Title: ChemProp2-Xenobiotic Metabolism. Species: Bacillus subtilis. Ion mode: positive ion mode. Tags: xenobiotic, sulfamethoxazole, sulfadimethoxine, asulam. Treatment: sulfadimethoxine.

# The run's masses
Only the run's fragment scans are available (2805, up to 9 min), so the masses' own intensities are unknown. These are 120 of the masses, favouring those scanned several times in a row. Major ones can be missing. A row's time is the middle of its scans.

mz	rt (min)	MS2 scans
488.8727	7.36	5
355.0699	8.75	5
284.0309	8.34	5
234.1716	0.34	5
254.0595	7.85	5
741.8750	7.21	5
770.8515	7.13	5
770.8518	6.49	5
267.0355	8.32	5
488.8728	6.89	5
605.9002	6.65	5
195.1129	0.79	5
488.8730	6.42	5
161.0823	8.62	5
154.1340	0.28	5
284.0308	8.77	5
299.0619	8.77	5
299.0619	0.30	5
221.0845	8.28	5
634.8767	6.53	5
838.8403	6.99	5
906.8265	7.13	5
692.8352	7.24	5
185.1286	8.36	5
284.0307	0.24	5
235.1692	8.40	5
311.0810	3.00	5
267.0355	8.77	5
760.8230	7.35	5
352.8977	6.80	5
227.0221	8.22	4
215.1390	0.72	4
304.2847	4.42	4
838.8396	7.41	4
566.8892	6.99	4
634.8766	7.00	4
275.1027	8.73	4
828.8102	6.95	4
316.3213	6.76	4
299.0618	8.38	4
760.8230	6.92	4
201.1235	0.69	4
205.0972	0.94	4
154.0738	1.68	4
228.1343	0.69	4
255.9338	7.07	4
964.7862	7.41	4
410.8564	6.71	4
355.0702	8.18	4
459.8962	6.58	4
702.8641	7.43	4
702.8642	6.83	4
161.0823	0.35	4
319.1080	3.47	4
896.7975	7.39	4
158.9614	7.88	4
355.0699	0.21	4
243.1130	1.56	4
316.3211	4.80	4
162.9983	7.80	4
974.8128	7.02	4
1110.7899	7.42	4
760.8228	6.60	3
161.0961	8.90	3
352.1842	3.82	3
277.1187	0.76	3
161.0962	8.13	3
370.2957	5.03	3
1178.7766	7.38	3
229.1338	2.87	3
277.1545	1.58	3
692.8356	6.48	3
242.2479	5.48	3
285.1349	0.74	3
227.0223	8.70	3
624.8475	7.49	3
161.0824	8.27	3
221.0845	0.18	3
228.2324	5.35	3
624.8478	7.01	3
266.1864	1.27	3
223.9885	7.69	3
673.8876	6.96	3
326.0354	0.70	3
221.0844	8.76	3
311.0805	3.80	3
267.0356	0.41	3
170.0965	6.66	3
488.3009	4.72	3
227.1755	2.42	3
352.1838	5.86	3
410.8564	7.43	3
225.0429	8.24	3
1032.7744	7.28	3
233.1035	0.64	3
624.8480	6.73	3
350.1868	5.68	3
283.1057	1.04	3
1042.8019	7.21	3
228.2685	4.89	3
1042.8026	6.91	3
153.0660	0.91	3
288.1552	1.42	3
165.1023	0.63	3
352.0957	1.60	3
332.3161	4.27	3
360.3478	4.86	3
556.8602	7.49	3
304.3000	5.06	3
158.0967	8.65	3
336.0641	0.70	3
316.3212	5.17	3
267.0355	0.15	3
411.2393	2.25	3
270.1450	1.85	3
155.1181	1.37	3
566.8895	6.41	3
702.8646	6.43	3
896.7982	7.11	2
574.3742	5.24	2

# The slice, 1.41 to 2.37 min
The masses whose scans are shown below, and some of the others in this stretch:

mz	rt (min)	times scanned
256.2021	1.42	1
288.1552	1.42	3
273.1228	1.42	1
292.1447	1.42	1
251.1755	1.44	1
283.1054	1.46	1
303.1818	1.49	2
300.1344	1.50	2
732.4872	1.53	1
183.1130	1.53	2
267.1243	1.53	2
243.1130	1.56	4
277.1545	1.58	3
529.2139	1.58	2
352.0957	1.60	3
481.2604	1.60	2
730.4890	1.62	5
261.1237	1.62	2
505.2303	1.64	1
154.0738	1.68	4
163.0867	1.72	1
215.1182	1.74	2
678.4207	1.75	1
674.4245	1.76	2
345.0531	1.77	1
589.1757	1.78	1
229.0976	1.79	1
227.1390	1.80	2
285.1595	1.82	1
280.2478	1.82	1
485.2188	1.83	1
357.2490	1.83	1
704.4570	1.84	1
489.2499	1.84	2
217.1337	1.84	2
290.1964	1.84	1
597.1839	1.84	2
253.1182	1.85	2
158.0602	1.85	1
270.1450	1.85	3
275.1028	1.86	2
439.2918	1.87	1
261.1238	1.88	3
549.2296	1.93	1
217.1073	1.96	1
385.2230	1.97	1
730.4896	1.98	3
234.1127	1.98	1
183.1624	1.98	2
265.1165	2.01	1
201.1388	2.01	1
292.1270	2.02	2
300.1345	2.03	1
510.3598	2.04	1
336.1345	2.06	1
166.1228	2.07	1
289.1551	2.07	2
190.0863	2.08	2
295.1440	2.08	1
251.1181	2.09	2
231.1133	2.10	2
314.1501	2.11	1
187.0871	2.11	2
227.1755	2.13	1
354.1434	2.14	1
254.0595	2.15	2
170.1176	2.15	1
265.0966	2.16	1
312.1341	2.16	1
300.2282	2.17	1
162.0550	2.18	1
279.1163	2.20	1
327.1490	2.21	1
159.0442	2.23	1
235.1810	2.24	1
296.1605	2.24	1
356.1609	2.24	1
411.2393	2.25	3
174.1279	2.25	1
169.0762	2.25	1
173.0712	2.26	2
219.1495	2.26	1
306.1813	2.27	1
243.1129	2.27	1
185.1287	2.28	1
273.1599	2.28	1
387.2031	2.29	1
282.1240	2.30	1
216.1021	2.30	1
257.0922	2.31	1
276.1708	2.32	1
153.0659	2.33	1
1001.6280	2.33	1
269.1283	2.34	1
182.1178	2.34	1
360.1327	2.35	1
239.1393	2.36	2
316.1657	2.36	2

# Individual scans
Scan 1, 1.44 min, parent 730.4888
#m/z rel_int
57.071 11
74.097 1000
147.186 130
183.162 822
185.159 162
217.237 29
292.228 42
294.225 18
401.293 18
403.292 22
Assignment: Tentative formulas, best first: C42H68NO9+ 0.48. Low-mass fragments fit 74.097 C4H12N+.

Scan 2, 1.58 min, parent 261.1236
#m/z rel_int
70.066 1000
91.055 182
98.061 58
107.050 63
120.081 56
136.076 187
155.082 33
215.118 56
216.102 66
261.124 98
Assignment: [M+H]+ of C14H16N2O3; probably cyclo(tyrosyl-prolyl), O=C1NC(Cc2ccc(O)cc2)C(=O)N2CCCC12 or a near isomer.
Peaks:
- 70.066 C4H8N+
- 91.055 C7H7+
- 98.061 C5H8NO+
- 107.050 C7H7O+
- 120.081 C8H10N+
- 136.076 C8H10NO+
- 215.118 C13H15N2O+
- 216.102 C13H14NO2+
- 261.124 C14H17N2O3+ (precursor)

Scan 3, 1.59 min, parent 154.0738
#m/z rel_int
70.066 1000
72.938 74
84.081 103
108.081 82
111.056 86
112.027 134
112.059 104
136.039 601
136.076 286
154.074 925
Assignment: Losses from the precursor: C3H6 to 112.027. Low-mass fragments fit 111.056 C5H7N2O+, 108.081 C7H10N+, 84.081 C5H10N+.

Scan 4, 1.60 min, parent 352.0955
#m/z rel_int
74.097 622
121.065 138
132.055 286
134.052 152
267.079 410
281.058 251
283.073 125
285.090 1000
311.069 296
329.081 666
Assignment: Likely iron adduct ion: FeC14H22N3O4+.

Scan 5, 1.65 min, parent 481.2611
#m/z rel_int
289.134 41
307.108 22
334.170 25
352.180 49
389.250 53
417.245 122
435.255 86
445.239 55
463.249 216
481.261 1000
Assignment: Ion formula probably C20H42NaO11+. This ion alone may not settle the call.

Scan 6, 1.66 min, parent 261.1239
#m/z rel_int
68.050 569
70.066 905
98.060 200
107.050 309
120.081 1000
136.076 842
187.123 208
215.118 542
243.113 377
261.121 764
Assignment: Losses from the precursor: H2O to 243.113, CH2O2 to 215.118, C2H2O3 to 187.123. Low-mass fragments fit 136.076 C8H10NO+, 120.081 C8H10N+, 107.050 C7H7O+, 98.060 C5H8NO+. Possible markers: 136.076 (tyrosine immonium), 120.081 (phenylalanine immonium).

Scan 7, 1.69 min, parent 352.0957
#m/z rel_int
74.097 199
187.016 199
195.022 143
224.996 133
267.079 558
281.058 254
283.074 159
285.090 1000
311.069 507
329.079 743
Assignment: Likely iron adduct ion: FeC14H22N3O4+.

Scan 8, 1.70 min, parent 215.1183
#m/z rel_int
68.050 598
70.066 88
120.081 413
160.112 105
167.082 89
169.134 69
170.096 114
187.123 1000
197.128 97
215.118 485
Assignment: Ion formula probably C13H15N2O+.
Peaks:
- 68.050 C4H6N+
- 70.066 C4H8N+
- 120.081 C8H10N+
- 160.112 C11H14N+
- 170.096 C12H12N+
- 187.123 C12H15N2+
- 215.118 C13H15N2O+ (precursor)

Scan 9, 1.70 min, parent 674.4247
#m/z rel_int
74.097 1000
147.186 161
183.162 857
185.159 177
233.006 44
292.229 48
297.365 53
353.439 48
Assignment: Tentative formulas, best first: C36H61NNaO9+ 0.13. Low-mass fragments fit 74.097 C4H12N+.

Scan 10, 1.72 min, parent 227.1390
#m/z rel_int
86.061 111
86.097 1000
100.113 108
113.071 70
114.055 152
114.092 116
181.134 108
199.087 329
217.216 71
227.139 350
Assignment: Likely formula C11H18N2O3 ([M+H]+, ion C11H19N2O3+). Class: Carboxylic acids and derivatives.
Peaks:
- 86.061 C4H8NO+
- 86.097 C5H12N+
- 100.113 C6H14N+
- 113.071 C5H9N2O+
- 114.055 C5H8NO2+
- 114.092 C6H12NO+
- 181.134 C10H17N2O+
- 227.139 C11H19N2O3+ (precursor)
Chance of each structure for C11H18N2O3 [M+H]+:
- 0.15 cyclo(L-Leu-L-4-Hyp), CC(C)CC1NC(=O)C2CC(O)CN2C1=O
- 0.11 CC(C)CC1NC(=O)C2C(O)CCN2C1=O
- 0.06 CCC(C)C1NC(=O)C2CC(O)CN2C1=O
- 0.04 CCC(C)C1NC(=O)C2C(O)CCN2C1=O
- 0.03 CC(C)CC1N=C(O)C2CCC(O)N2C1=O
- 0.61 something else

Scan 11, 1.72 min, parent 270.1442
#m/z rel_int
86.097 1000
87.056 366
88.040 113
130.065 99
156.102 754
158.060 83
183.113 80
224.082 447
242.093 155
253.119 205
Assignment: Losses from the precursor: NH3 to 253.119. Low-mass fragments fit 156.102 C8H14NO2+, 88.040 C3H6NO2+, 87.056 C3H7N2O+, 86.097 C5H12N+. Possible markers: 86.097 (leucine or isoleucine immonium).

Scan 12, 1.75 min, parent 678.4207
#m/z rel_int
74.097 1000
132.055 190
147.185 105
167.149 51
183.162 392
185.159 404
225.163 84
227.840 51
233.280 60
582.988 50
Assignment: Low-mass fragments fit 132.055 C7H6N3+, 74.097 C4H12N+.

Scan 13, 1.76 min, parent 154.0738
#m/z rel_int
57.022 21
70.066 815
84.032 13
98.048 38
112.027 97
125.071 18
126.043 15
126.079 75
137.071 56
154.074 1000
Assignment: Losses from the precursor: C3H6 to 112.027. Low-mass fragments fit 137.071 C7H9N2O+.

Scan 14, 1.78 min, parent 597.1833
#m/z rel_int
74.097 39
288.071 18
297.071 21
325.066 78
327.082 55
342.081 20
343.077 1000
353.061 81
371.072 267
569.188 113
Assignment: Tentative formulas, best first: C28H29N4O11+ 0.12.

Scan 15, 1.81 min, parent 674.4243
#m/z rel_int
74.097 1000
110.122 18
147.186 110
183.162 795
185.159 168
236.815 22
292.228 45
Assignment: Tentative formulas, best first: C36H61NNaO9+ 0.42. Low-mass fragments fit 74.097 C4H12N+.

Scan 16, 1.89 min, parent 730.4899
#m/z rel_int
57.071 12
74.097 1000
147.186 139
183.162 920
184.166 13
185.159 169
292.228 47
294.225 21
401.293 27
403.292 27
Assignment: Tentative formulas, best first: C42H68NO9+ 0.42. Low-mass fragments fit 74.097 C4H12N+.

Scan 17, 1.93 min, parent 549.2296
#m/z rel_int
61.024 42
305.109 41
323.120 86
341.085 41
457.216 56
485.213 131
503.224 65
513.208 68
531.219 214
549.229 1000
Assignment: Formula only (level 4): C23H27F3N10O3, [M+H]+.
Peaks:
- 341.085 C17H11F2N4O2+
- 485.213 C22H24F3N10+
- 503.224 C22H26F3N10O+
- 513.208 C23H24F3N10O+
- 531.219 C23H26F3N10O2+
- 549.229 C23H28F3N10O3+ (precursor)

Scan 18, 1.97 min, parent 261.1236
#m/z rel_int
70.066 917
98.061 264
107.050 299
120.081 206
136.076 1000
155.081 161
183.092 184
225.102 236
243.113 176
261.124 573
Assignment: [M+H]+ of C14H16N2O3; probably cyclo(tyrosyl-prolyl), O=C1NC(Cc2ccc(O)cc2)C(=O)N2CCCC12 or a near isomer. Class: Carboxylic acids and derivatives.
Peaks:
- 70.066 C4H8N+
- 98.061 C5H8NO+
- 107.050 C7H7O+
- 120.081 C8H10N+
- 136.076 C8H10NO+
- 155.081 C7H11N2O2+
- 183.092 C12H11N2+
- 225.102 C14H13N2O+
- 243.113 C14H15N2O2+
- 261.124 C14H17N2O3+ (precursor)

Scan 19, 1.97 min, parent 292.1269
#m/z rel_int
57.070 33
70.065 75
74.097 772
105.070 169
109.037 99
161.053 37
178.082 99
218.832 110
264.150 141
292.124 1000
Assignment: Low-mass fragments fit 105.070 C8H9+, 70.065 C4H8N+.

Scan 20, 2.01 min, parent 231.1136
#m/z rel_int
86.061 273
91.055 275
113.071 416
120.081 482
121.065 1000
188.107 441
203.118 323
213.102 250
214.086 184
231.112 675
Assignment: Composition C13H15N2O2+; not identified further. This scan alone may not settle the call.
Peaks:
- 86.061 C4H8NO+
- 91.055 C7H7+
- 113.071 C5H9N2O+
- 120.081 C8H10N+
- 121.065 C8H9O+
- 188.107 C12H14NO+
- 203.118 C12H15N2O+
- 213.102 C13H13N2O+
- 214.086 C13H12NO2+
- 231.112 C13H15N2O2+ (precursor)

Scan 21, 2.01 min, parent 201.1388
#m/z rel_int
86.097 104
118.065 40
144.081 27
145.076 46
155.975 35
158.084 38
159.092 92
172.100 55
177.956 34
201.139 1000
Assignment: Composition C13H17N2+; not identified further.
Peaks:
- 86.097 C5H12N+
- 118.065 C8H8N+
- 144.081 C10H10N+
- 145.076 C9H9N2+
- 158.084 C10H10N2+•
- 159.092 C10H11N2+
- 172.100 C11H12N2+•
- 201.139 C13H17N2+ (precursor)

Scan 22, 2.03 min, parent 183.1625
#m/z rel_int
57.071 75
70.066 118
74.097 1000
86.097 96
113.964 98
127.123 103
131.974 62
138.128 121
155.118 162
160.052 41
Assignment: Low-mass fragments fit 138.128 C9H16N+, 127.123 C7H15N2+, 86.097 C5H12N+, 74.097 C4H12N+.

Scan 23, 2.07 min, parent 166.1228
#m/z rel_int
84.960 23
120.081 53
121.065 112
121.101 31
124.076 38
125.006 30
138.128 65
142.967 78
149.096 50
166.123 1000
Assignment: Composition C10H16NO+; not identified further.
Peaks:
- 120.081 C8H10N+
- 121.065 C8H9O+
- 121.101 C9H13+
- 124.076 C7H10NO+
- 138.128 C9H16N+
- 149.096 C10H13O+
- 166.123 C10H16NO+ (precursor)

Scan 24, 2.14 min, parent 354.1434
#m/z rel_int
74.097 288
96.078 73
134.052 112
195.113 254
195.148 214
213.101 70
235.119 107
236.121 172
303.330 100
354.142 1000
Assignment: Likely formula C17H21N3O4 ([M+Na]+, ion C17H21N3NaO4+). This ion alone may not settle the call.
Peaks:
- 74.097 C4H12N+
- 96.078 C4H11NNa+
- 195.113 C10H15N2O2+
- 354.142 C17H21N3NaO4+ (precursor)

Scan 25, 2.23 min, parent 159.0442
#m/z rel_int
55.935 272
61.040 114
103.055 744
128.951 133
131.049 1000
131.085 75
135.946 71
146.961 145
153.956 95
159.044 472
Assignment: Composition C10H7O2+; not identified further.
Peaks:
- 103.055 C8H7+
- 131.049 C9H7O+
- 159.044 C10H7O2+ (precursor)
Chance of each structure for C10H6O2 [M+H]+:
- 0.21 1,2-Naphthoquinone, O=C1C=Cc2ccccc2C1=O
- 0.07 1,4-Naphthoquinone, O=C1C=CC(=O)c2ccccc21
- 0.05 3-methylideneindene-1,2-dione, C=C1C(=O)C(=O)c2ccccc21
- 0.67 something else

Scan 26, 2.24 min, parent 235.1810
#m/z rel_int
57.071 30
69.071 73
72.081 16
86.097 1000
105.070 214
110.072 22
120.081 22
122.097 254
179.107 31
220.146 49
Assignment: Likely formula C14H22N2O ([M+H]+, ion C14H23N2O+). Class: Carboxylic acids and derivatives.
Peaks:
- 69.071 C5H9+
- 86.097 C5H12N+
- 105.070 C8H9+
- 122.097 C8H12N+

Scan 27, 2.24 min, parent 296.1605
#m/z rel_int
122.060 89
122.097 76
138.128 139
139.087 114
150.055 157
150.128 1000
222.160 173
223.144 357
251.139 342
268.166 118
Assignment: Ion formula probably C14H22N3O4+.
Peaks:
- 122.060 C7H8NO+
- 122.097 C8H12N+
- 138.128 C9H16N+
- 139.087 C7H11N2O+
- 150.055 C8H8NO2+
- 150.128 C10H16N+
- 222.160 C12H20N3O+
- 223.144 C12H19N2O2+
- 251.139 C13H19N2O3+
- 268.166 C13H22N3O3+

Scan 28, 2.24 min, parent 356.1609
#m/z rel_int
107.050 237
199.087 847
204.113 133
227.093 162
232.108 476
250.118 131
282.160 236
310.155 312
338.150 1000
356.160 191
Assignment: Likely formula C19H21N3O4 ([M+H]+, ion C19H22N3O4+).
Peaks:
- 107.050 C7H7O+
- 199.087 C12H11N2O+
- 204.113 C11H14N3O+
- 232.108 C12H14N3O2+
- 250.118 C12H16N3O3+
- 282.160 C17H20N3O+
- 310.155 C18H20N3O2+
- 338.150 C19H20N3O3+
- 356.160 C19H22N3O4+ (precursor)

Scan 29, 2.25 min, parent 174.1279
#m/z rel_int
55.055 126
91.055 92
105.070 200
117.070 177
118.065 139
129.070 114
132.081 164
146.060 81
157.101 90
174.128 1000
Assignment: Composition C12H16N+; not identified further.
Peaks:
- 55.055 C4H7+
- 91.055 C7H7+
- 105.070 C8H9+
- 117.070 C9H9+
- 118.065 C8H8N+
- 129.070 C10H9+
- 132.081 C9H10N+
- 157.101 C12H13+
- 174.128 C12H16N+ (precursor)

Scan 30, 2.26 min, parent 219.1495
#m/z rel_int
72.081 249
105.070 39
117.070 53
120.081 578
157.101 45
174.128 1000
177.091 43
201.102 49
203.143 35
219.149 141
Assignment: Composition C13H19N2O+; not identified further. Class: Carboxylic acids and derivatives.
Peaks:
- 72.081 C4H10N+
- 117.070 C9H9+
- 120.081 C8H10N+
- 157.101 C12H13+
- 174.128 C12H16N+
- 219.149 C13H19N2O+ (precursor)
Chance of each structure:
- 0.15 3-benzyl-6,6-dimethylpiperazin-2-one, CC1(C)CNC(Cc2ccccc2)C(=O)N1 as [M+H]+
- 0.04 2-[(2-hydroxy-2-phenylethyl)amino]-3-methylbutanamide, CC(C)C(NCC(O)c1ccccc1)C(N)=O as [M+H-H2O]+
- 0.81 something else

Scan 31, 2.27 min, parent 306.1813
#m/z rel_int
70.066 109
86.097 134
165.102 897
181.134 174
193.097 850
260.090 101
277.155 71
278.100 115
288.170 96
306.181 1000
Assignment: Ion formula probably C16H24N3O3+.
Peaks:
- 70.066 C4H8N+
- 86.097 C5H12N+
- 165.102 C9H13N2O+
- 181.134 C10H17N2O+
- 193.097 C10H13N2O2+
- 277.155 C15H21N2O3+
- 306.181 C16H24N3O3+ (precursor)

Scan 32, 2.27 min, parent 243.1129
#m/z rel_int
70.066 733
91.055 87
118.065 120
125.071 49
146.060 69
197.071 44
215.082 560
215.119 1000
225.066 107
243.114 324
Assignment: Composition C14H15N2O2+; not identified further.
Peaks:
- 70.066 C4H8N+
- 91.055 C7H7+
- 118.065 C8H8N+
- 125.071 C6H9N2O+
- 146.060 C9H8NO+
- 197.071 C12H9N2O+
- 215.082 C12H11N2O2+
- 215.119 C13H15N2O+
- 243.114 C14H15N2O2+ (precursor)

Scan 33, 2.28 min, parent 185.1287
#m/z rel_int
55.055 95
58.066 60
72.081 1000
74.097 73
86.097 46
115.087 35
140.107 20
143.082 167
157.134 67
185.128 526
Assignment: Likely formula C9H16N2O2 ([M+H]+, ion C9H17N2O2+).
Peaks:
- 55.055 C4H7+
- 58.066 C3H8N+
- 72.081 C4H10N+
- 74.097 C4H12N+
- 86.097 C5H12N+
- 143.082 C6H11N2O2+
- 157.134 C8H17N2O+
- 185.128 C9H17N2O2+ (precursor)
Chance of each structure for C9H16N2O2 [M+H]+:
- 0.14 5-propan-2-yl-3-propylimidazolidine-2,4-dione, CCCN1C(=O)NC(C(C)C)C1=O
- 0.86 something else

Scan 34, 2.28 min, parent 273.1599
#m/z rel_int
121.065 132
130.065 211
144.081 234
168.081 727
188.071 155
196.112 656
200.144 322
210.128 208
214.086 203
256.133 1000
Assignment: Likely formula C16H20N2O2 ([M+H]+, ion C16H21N2O2+).
Peaks:
- 121.065 C8H9O+
- 130.065 C9H8N+
- 144.081 C10H10N+
- 168.081 C12H10N+
- 188.071 C11H10NO2+
- 196.112 C14H14N+
- 200.144 C14H18N+
- 210.128 C15H16N+
- 256.133 C16H18NO2+

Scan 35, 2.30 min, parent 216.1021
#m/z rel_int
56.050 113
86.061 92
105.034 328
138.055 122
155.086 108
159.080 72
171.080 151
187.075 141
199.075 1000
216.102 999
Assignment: Likely formula C13H13NO2 ([M+H]+, ion C13H14NO2+).
Peaks:
- 56.050 C3H6N+
- 86.061 C4H8NO+
- 105.034 C7H5O+
- 138.055 C7H8NO2+
- 155.086 C12H11+
- 159.080 C11H11O+
- 171.080 C12H11O+
- 187.075 C12H11O2+
- 199.075 C13H11O2+
- 216.102 C13H14NO2+ (precursor)

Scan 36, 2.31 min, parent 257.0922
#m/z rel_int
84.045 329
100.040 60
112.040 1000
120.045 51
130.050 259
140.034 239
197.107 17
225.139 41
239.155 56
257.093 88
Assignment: Composition C14H13N2O3+; not identified further.
Peaks:
- 84.045 C4H6NO+
- 100.040 C4H6NO2+
- 112.040 C5H6NO2+
- 120.045 C7H6NO+
- 130.050 C5H8NO3+
- 140.034 C6H6NO3+
- 257.093 C14H13N2O3+ (precursor)

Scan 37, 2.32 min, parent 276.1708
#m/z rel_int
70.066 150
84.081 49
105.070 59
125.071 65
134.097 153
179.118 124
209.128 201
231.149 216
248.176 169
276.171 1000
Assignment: Composition C15H22N3O2+; not identified further. Class: Carboxylic acids and derivatives.
Peaks:
- 70.066 C4H8N+
- 84.081 C5H10N+
- 105.070 C8H9+
- 125.071 C6H9N2O+
- 134.097 C9H12N+
- 179.118 C10H15N2O+
- 209.128 C11H17N2O2+
- 231.149 C14H19N2O+
- 248.176 C14H22N3O+
- 276.171 C15H22N3O2+ (precursor)

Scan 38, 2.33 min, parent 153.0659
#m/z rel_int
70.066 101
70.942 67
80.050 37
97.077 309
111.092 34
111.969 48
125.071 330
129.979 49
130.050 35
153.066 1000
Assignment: Composition C7H9N2O2+; not identified further.
Peaks:
- 70.066 C4H8N+
- 80.050 C5H6N+
- 97.077 C5H9N2+
- 125.071 C6H9N2O+
- 153.066 C7H9N2O2+ (precursor)

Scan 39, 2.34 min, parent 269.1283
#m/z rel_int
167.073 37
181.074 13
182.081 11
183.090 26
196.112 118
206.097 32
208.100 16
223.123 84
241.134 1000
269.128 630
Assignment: Likely formula C16H16N2O2 ([M+H]+, ion C16H17N2O2+).
Peaks:
- 196.112 C14H14N+
- 223.123 C15H15N2+
- 241.134 C15H17N2O+
- 269.128 C16H17N2O2+ (precursor)
Chance of each structure for C16H16N2O2 [M+H]+:
- 0.35 1-butyl-9H-pyrido[3,4-b]indole-3-carboxylic acid, CCCCc1nc(C(=O)O)cc2c1[nH]c1ccccc12
- 0.12 CC(C)Cc1nc(C(=O)O)cc2c1[nH]c1ccccc12 (in silico)
- 0.53 something else

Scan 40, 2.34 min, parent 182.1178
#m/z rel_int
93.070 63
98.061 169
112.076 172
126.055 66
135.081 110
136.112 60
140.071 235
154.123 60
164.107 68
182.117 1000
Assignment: Composition C10H16NO2+; not identified further.
Peaks:
- 93.070 C7H9+
- 98.061 C5H8NO+
- 112.076 C6H10NO+
- 126.055 C6H8NO2+
- 135.081 C9H11O+
- 136.112 C9H14N+
- 140.071 C7H10NO2+
- 154.123 C9H16NO+
- 164.107 C10H14NO+
- 182.117 C10H16NO2+ (precursor)

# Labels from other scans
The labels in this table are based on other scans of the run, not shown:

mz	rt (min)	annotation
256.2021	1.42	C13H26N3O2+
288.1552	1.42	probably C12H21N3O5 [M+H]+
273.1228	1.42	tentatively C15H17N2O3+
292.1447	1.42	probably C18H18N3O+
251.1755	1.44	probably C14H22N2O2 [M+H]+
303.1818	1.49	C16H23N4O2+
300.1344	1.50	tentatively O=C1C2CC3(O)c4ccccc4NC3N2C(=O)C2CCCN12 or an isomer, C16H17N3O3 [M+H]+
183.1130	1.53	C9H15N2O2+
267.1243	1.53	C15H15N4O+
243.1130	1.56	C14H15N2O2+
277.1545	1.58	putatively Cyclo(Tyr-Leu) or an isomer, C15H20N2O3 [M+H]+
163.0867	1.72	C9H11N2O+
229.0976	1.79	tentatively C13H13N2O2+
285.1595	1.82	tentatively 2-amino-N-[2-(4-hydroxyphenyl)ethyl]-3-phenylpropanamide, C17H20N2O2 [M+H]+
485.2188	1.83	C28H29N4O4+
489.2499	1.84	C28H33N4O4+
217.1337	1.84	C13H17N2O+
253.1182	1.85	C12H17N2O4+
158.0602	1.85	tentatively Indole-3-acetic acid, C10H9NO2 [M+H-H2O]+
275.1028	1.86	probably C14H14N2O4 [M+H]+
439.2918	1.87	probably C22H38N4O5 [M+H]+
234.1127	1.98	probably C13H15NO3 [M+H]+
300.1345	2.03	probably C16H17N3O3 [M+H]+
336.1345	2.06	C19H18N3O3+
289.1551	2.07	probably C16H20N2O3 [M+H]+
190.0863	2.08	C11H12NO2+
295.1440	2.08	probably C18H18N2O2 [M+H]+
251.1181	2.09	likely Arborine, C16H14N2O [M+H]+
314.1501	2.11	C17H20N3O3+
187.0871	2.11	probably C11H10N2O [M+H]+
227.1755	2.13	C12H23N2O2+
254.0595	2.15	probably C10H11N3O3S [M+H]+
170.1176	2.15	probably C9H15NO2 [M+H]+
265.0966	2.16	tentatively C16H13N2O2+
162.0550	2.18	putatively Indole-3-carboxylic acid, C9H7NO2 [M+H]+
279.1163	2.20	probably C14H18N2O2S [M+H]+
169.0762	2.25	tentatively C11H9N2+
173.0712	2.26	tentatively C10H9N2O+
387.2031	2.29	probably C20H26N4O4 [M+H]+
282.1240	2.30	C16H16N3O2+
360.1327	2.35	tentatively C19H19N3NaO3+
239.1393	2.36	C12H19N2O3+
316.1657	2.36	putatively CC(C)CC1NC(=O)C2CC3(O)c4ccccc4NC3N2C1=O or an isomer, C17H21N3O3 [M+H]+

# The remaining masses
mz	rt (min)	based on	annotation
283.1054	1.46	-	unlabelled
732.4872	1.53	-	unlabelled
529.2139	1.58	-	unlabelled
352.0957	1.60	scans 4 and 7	probably an iron adduct ion
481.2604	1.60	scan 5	tentatively C20H42NaO11+
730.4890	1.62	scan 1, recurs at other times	unlabelled (perhaps background, or a peak's tail)
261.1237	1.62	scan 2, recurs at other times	likely cyclo(tyrosyl-prolyl) or an isomer, C14H16N2O3 [M+H]+ (perhaps background, or a peak's tail)
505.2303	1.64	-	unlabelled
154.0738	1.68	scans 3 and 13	unlabelled
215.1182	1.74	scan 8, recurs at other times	tentatively C13H15N2O+ (perhaps background, or a peak's tail)
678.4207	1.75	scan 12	unlabelled
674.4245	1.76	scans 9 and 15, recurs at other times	unlabelled (perhaps background, or a peak's tail)
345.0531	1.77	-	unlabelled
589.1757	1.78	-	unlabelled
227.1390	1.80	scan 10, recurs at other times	probably C11H18N2O3 [M+H]+ (perhaps background, or a peak's tail)
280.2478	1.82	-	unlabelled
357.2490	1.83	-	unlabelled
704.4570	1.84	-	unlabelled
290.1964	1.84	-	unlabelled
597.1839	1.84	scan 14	unlabelled
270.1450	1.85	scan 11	unlabelled
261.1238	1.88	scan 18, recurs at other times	likely cyclo(tyrosyl-prolyl) or an isomer, C14H16N2O3 [M+H]+ (perhaps background, or a peak's tail)
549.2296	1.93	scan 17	probably C23H27F3N10O3 [M+H]+
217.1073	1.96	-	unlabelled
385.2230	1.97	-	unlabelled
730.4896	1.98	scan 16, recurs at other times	unlabelled (perhaps background, or a peak's tail)
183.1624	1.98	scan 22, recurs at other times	unlabelled (perhaps background, or a peak's tail)
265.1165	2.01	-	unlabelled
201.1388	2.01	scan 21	C13H17N2+
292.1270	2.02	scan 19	unlabelled
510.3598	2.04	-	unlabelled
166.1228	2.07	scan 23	C10H16NO+
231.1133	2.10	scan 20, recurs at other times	probably C13H15N2O2+ (perhaps background, or a peak's tail)
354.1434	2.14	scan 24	probably C17H21N3O4 [M+Na]+
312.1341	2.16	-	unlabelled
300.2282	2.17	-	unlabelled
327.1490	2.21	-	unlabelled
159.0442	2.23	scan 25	C10H7O2+
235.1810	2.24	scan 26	probably C14H22N2O [M+H]+
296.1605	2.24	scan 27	tentatively C14H22N3O4+
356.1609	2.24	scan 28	probably C19H21N3O4 [M+H]+
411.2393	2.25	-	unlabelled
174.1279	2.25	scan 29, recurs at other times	C12H16N+ (perhaps background, or a peak's tail)
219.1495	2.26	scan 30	C13H19N2O+
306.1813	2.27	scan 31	tentatively C16H24N3O3+
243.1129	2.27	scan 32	C14H15N2O2+
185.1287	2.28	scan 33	probably C9H16N2O2 [M+H]+
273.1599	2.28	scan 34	probably C16H20N2O2 [M+H]+
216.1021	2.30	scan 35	probably C13H13NO2 [M+H]+
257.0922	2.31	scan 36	C14H13N2O3+
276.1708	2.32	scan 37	C15H22N3O2+
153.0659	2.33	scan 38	C7H9N2O2+
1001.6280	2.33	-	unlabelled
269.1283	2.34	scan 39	probably C16H16N2O2 [M+H]+
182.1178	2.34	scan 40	C10H16NO2+